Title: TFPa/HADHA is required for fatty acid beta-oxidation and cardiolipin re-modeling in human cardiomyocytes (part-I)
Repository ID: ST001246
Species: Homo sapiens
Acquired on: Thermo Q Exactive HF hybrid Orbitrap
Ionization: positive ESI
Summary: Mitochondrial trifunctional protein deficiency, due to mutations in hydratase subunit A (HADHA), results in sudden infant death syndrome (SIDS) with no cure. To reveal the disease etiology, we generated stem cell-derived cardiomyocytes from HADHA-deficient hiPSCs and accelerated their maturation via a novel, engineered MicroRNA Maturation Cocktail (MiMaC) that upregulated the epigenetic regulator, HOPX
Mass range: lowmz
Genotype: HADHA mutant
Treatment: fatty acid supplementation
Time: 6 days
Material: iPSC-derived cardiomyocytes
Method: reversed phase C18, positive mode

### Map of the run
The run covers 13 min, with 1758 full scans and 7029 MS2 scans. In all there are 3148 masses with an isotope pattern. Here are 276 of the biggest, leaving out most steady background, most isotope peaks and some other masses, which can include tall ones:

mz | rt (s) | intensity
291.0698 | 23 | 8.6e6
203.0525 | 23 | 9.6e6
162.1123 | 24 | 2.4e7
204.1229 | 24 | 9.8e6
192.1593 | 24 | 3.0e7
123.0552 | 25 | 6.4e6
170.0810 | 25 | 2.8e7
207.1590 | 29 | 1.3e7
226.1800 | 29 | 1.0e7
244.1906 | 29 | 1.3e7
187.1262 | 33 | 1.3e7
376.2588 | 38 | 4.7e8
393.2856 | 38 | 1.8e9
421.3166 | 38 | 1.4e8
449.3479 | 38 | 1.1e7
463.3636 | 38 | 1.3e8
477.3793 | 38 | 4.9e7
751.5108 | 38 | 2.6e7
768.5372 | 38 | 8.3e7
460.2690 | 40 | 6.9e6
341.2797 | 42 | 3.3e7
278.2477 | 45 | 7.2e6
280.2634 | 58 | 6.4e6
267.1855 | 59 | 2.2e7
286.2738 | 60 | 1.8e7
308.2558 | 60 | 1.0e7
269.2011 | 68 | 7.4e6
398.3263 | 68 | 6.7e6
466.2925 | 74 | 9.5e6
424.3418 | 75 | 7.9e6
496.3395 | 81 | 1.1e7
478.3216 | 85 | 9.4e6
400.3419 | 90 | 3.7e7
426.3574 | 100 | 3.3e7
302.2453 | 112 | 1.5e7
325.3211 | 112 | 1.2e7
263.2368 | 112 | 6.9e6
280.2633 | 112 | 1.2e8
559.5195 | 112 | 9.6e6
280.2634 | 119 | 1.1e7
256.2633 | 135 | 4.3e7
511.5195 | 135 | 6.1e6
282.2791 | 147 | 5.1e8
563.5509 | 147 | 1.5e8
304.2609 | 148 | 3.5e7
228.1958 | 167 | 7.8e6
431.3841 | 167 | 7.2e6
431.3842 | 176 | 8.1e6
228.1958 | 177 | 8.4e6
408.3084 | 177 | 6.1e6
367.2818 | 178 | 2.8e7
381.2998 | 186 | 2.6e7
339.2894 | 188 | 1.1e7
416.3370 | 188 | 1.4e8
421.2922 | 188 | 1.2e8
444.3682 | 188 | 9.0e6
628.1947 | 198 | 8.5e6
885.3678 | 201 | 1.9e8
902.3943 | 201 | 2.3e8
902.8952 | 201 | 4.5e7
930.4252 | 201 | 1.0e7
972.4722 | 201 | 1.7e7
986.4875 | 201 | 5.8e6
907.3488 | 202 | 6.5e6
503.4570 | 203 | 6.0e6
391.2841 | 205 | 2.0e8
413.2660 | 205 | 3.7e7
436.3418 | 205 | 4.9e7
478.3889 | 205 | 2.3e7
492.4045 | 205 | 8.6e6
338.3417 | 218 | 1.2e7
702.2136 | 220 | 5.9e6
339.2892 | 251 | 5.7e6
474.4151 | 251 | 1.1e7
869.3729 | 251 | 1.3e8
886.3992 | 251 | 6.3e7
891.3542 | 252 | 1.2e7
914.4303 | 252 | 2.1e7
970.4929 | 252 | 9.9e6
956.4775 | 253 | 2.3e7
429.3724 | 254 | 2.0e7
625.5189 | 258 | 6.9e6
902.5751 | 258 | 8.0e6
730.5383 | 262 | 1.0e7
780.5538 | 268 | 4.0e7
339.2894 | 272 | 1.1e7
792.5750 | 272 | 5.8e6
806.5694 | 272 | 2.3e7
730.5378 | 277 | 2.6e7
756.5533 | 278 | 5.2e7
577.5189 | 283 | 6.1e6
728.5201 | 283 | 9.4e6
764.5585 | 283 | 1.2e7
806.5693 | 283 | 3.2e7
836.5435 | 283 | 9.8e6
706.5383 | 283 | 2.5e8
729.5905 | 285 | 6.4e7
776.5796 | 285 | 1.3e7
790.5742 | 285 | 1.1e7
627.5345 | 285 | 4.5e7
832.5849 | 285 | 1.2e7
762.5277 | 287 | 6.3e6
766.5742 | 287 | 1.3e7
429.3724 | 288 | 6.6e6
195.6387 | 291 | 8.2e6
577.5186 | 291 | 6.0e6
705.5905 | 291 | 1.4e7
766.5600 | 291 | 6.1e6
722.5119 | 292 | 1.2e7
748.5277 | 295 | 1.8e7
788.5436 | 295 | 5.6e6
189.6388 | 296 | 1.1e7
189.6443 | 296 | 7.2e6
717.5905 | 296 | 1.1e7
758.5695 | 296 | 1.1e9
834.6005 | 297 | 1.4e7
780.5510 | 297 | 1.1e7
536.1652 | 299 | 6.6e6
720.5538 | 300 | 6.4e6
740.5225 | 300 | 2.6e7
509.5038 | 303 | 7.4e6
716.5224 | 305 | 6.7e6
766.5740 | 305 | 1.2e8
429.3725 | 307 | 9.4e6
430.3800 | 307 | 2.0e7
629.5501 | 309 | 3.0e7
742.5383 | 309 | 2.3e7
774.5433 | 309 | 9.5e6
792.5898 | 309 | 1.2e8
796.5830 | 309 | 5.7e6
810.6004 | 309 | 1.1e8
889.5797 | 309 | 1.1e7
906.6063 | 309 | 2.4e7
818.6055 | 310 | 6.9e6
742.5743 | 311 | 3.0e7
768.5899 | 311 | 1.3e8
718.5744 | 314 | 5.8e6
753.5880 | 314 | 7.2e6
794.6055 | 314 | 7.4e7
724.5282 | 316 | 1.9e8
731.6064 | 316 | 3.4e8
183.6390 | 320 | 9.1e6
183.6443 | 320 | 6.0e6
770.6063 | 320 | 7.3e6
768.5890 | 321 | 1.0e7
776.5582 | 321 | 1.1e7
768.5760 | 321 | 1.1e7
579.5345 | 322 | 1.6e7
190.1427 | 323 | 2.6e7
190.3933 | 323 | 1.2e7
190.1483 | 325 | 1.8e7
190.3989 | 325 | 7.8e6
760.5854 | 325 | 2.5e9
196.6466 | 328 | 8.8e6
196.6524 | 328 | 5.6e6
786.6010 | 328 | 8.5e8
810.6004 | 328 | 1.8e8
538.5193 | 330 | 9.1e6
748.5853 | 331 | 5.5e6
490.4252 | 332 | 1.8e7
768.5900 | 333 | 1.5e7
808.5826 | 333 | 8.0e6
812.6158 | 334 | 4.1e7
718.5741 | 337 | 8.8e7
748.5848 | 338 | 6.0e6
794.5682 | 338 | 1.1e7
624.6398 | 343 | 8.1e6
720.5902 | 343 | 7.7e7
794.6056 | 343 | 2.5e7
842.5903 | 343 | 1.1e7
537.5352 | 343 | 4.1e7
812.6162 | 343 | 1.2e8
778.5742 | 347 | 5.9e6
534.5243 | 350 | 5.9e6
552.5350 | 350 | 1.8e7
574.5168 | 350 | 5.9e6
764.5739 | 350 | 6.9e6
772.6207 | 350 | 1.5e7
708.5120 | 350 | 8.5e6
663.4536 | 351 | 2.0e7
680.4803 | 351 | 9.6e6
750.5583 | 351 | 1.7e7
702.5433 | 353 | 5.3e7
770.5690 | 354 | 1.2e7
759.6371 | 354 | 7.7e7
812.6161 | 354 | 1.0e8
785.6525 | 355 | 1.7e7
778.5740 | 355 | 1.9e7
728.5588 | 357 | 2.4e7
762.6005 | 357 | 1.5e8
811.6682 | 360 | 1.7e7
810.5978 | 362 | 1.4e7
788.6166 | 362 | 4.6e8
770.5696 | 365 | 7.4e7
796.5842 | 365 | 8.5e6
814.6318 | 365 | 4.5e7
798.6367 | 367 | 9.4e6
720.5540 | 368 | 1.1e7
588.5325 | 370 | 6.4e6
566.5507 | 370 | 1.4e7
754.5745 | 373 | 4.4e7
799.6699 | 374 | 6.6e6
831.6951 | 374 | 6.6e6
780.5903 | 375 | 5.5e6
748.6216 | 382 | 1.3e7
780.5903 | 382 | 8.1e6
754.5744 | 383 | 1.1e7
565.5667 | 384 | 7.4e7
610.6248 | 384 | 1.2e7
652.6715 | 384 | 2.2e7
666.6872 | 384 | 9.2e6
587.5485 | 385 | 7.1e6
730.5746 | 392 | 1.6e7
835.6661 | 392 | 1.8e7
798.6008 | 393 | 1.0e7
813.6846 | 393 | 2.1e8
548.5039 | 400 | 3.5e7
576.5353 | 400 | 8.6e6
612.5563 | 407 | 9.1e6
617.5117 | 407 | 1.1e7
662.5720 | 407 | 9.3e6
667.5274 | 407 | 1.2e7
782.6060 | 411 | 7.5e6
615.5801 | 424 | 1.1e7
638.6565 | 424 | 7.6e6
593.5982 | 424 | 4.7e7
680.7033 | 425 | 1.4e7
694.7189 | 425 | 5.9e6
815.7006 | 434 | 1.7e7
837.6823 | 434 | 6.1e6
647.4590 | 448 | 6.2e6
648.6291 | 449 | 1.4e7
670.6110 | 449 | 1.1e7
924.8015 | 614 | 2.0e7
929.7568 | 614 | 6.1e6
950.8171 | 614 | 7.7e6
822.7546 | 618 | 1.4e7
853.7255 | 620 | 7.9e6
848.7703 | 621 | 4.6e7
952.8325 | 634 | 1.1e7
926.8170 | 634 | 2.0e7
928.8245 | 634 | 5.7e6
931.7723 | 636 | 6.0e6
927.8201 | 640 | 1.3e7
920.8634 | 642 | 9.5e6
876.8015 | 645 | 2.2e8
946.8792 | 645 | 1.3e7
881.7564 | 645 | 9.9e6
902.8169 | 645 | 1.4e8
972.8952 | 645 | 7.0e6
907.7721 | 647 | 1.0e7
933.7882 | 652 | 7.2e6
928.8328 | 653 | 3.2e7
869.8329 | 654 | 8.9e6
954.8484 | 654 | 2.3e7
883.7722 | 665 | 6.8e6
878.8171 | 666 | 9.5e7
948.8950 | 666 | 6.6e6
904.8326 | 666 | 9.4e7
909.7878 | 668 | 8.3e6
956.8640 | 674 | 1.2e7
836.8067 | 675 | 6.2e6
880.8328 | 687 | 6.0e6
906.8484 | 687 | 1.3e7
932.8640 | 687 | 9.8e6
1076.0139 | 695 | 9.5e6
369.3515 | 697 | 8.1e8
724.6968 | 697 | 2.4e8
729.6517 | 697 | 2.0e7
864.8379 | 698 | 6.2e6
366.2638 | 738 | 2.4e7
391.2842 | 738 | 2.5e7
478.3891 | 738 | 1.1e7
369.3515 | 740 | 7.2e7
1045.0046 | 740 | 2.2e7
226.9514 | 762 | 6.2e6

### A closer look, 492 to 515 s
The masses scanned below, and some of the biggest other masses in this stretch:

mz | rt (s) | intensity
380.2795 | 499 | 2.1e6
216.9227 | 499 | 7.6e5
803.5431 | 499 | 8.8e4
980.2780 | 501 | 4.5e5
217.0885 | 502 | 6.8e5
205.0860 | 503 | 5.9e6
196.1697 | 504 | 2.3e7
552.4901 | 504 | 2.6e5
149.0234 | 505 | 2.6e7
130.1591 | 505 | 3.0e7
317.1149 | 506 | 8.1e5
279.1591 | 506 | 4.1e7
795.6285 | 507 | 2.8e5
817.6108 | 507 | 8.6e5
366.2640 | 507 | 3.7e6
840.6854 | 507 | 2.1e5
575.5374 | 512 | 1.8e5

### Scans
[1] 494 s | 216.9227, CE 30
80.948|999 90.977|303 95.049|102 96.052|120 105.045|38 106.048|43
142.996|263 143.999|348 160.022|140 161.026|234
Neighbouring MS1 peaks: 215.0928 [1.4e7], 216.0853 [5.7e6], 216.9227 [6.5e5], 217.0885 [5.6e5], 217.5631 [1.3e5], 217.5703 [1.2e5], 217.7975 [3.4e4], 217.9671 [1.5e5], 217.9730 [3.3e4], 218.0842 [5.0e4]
Likely salt cluster ion: C2O2ClF3Na3+. The spectrum may be mixed.

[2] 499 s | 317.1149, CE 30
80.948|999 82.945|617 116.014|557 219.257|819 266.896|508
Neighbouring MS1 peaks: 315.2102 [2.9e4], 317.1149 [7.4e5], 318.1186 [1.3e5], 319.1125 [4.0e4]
Tentative composition C16H22KO4+. This ion alone may not settle the call. Some main peaks are unassigned, so the spectrum may be mixed.

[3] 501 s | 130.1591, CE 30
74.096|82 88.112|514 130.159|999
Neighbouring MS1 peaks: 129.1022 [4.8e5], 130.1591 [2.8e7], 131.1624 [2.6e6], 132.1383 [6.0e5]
Ion formula C8H20N+; adduct and structure open.
Fragment ions:
  130.159 C8H20N+ precursor
  88.112 C5H14N+ loss of C3H6
  74.096 C4H12N+ loss of C4H8

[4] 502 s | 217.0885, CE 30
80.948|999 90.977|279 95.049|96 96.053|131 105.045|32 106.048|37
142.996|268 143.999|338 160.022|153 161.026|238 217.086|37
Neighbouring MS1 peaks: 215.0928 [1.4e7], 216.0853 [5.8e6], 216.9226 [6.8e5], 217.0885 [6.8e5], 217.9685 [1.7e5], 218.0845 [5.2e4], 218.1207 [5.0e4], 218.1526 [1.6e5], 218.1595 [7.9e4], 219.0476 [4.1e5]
Neutral losses: C4H8 to 161.026. Small ions: 95.049 C6H7O+. Formula: undetermined. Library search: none.

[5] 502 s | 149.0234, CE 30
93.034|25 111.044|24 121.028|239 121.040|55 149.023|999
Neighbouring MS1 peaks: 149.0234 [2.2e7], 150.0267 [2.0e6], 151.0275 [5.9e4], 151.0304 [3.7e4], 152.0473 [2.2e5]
Ion formula C8H5O3+; adduct and structure open.
Fragment ions:
  149.023 C8H5O3+ precursor
  121.028 C7H5O2+ loss of CO
  93.034 C6H5O+ loss of C2O2

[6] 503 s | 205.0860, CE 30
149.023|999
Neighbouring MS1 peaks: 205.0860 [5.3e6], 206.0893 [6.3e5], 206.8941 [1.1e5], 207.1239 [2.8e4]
Ion formula C12H13O3+; adduct and structure open.
Fragment ions:
  149.023 C8H5O3+ loss of C4H8

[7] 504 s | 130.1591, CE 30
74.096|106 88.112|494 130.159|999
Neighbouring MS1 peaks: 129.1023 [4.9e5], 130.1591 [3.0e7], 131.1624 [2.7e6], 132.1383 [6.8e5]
Ion formula C8H20N+; adduct and structure open.
Fragment ions:
  130.159 C8H20N+ precursor
  88.112 C5H14N+ loss of C3H6
  74.096 C4H12N+ loss of C4H8

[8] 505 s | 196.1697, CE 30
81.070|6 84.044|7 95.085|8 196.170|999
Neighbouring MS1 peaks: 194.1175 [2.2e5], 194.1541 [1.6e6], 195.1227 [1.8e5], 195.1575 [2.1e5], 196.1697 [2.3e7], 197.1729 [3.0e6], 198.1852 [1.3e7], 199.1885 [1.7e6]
Ion formula C12H22NO+; adduct and structure open.
Fragment ions:
  196.170 C12H22NO+ precursor
  95.085 C7H11+ loss of C5H11NO
  84.044 C4H6NO+ loss of C8H16
  81.070 C6H9+ loss of C6H13NO

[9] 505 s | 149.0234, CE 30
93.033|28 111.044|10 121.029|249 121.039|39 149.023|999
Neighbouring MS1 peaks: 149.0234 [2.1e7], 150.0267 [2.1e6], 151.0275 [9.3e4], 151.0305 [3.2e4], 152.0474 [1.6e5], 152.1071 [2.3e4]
Ion formula C8H5O3+; adduct and structure open.
Fragment ions:
  149.023 C8H5O3+ precursor
  121.029 C7H5O2+ loss of CO
  93.033 C6H5O+ loss of C2O2

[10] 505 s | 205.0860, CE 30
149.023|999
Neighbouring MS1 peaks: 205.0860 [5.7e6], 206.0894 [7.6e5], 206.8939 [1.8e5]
Ion formula C12H13O3+; adduct and structure open. Possibly formed in the source.
Fragment ions:
  149.023 C8H5O3+ loss of C4H8

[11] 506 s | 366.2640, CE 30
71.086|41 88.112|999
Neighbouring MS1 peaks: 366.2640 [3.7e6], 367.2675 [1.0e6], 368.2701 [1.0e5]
Tentative composition C21H36NO4+.
Fragment ions:
  88.112 C5H14N+
  71.086 C5H11+

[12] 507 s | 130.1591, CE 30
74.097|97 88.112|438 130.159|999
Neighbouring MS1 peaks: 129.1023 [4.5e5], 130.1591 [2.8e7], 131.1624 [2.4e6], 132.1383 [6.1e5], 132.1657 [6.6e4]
Ion formula C8H20N+; adduct and structure open. Class: Organonitrogen compounds.
Fragment ions:
  130.159 C8H20N+ precursor
  88.112 C5H14N+ loss of C3H6
  74.097 C4H12N+ loss of C4H8

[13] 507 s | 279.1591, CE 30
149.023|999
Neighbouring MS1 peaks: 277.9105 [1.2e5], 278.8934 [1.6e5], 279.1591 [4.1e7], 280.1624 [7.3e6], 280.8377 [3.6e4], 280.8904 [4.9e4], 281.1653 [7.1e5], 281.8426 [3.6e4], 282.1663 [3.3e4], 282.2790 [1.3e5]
Tentatively Dibutyl phthalate, CCCCOC(=O)c1ccccc1C(=O)OCCCC or a related isomer (C16H22O4, [M+H]+).
Ranked candidates for C16H22O4 [M+H]+:
  Dibutyl phthalate, CCCCOC(=O)c1ccccc1C(=O)OCCCC 0.44
  Diisobutyl phthalate, CC(C)COC(=O)c1ccccc1C(=O)OCC(C)C 0.05
  Octyl hydrogen phthalate, CCCCCCCCOC(=O)c1ccccc1C(=O)O 0.05
  none of these 0.46
Fragment ions:
  149.023 C8H5O3+ loss of C8H18O

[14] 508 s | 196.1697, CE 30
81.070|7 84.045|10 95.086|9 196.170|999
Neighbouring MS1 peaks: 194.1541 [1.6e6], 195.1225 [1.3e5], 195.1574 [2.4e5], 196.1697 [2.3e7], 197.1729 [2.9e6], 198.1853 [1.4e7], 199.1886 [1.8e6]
Ion formula C12H22NO+; adduct and structure open.
Fragment ions:
  196.170 C12H22NO+ precursor
  95.086 C7H11+ loss of C5H11NO
  84.045 C4H6NO+ loss of C8H16
  81.070 C6H9+ loss of C6H13NO

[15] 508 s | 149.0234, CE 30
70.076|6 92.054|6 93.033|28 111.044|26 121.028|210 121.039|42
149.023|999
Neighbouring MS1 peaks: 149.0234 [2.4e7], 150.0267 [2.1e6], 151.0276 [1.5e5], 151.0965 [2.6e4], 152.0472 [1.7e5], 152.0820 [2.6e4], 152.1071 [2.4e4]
Ion formula C8H5O3+; adduct and structure open.
Fragment ions:
  149.023 C8H5O3+ precursor
  121.028 C7H5O2+ loss of CO
  93.033 C6H5O+ loss of C2O2

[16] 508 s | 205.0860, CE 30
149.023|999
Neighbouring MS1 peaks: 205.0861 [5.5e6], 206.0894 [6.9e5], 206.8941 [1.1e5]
Ion formula C12H13O3+; adduct and structure open. Possibly formed in the source.
Fragment ions:
  149.023 C8H5O3+ loss of C4H8

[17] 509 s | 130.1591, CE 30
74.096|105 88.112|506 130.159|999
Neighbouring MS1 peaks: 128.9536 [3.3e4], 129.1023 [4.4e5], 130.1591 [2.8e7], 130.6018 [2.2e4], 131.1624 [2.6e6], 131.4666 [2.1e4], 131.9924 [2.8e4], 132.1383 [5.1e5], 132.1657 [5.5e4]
Ion formula C8H20N+; adduct and structure open.
Fragment ions:
  130.159 C8H20N+ precursor
  88.112 C5H14N+ loss of C3H6
  74.096 C4H12N+ loss of C4H8

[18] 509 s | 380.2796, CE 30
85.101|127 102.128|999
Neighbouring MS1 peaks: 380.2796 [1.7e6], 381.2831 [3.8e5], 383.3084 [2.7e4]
Ion formula C22H38NO4+; adduct and structure open.
Fragment ions:
  102.128 C6H16N+
  85.101 C6H13+

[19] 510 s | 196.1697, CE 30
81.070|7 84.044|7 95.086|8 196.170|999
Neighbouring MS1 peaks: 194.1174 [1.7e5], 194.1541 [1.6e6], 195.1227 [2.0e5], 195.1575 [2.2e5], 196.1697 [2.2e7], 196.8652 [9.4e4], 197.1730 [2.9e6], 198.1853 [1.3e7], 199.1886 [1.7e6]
Ion formula C12H22NO+; adduct and structure open.
Fragment ions:
  196.170 C12H22NO+ precursor
  95.086 C7H11+ loss of C5H11NO
  84.044 C4H6NO+ loss of C8H16
  81.070 C6H9+ loss of C6H13NO

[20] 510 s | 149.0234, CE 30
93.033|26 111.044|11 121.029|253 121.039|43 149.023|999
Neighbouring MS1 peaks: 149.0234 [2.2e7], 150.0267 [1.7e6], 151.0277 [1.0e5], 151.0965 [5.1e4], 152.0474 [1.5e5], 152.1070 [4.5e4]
Ion formula C8H5O3+; adduct and structure open.
Fragment ions:
  149.023 C8H5O3+ precursor
  121.029 C7H5O2+ loss of CO
  93.033 C6H5O+ loss of C2O2

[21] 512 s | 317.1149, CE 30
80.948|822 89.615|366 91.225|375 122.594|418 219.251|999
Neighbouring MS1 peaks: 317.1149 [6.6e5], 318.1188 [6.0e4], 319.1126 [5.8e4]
Ion formula C16H22KO4+; adduct and structure open. This ion alone may not settle the call. Some main peaks are unassigned, so the spectrum may be mixed.

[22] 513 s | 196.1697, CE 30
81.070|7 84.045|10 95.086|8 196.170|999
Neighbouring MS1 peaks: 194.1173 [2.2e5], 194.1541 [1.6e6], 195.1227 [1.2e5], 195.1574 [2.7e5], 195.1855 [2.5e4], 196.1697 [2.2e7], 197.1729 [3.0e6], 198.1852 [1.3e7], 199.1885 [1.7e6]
Ion formula C12H22NO+; adduct and structure open.
Fragment ions:
  196.170 C12H22NO+ precursor
  95.086 C7H11+ loss of C5H11NO
  84.045 C4H6NO+ loss of C8H16
  81.070 C6H9+ loss of C6H13NO

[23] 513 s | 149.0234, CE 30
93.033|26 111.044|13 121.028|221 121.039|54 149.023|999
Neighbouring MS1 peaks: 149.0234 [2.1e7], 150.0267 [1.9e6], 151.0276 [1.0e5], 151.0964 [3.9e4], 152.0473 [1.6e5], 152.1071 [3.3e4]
Ion formula C8H5O3+; adduct and structure open.
Fragment ions:
  149.023 C8H5O3+ precursor
  121.028 C7H5O2+ loss of CO
  93.033 C6H5O+ loss of C2O2

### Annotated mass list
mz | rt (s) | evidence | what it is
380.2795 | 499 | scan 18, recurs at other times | C22H38NO4+ (perhaps background, or a peak's tail)
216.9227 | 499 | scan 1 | probably a salt cluster ion
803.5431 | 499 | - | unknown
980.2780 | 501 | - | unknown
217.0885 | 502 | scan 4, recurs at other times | unknown (perhaps background, or a peak's tail)
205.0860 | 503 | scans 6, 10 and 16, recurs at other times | C12H13O3+ (perhaps background, or a peak's tail)
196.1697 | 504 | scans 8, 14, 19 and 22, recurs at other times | C12H22NO+ (perhaps background, or a peak's tail)
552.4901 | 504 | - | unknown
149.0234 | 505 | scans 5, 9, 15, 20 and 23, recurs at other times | C8H5O3+ (perhaps background, or a peak's tail)
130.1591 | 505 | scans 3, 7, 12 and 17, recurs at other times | C8H20N+ (perhaps background, or a peak's tail)
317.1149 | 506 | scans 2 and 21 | tentatively C16H22KO4+ (the spectrum may be mixed)
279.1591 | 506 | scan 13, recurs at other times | tentatively Dibutyl phthalate or an isomer, C16H22O4 [M+H]+, usually a lab contaminant (perhaps background, or a peak's tail)
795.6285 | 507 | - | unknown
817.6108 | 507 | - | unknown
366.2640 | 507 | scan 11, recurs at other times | tentatively C21H36NO4+ (perhaps background, or a peak's tail)
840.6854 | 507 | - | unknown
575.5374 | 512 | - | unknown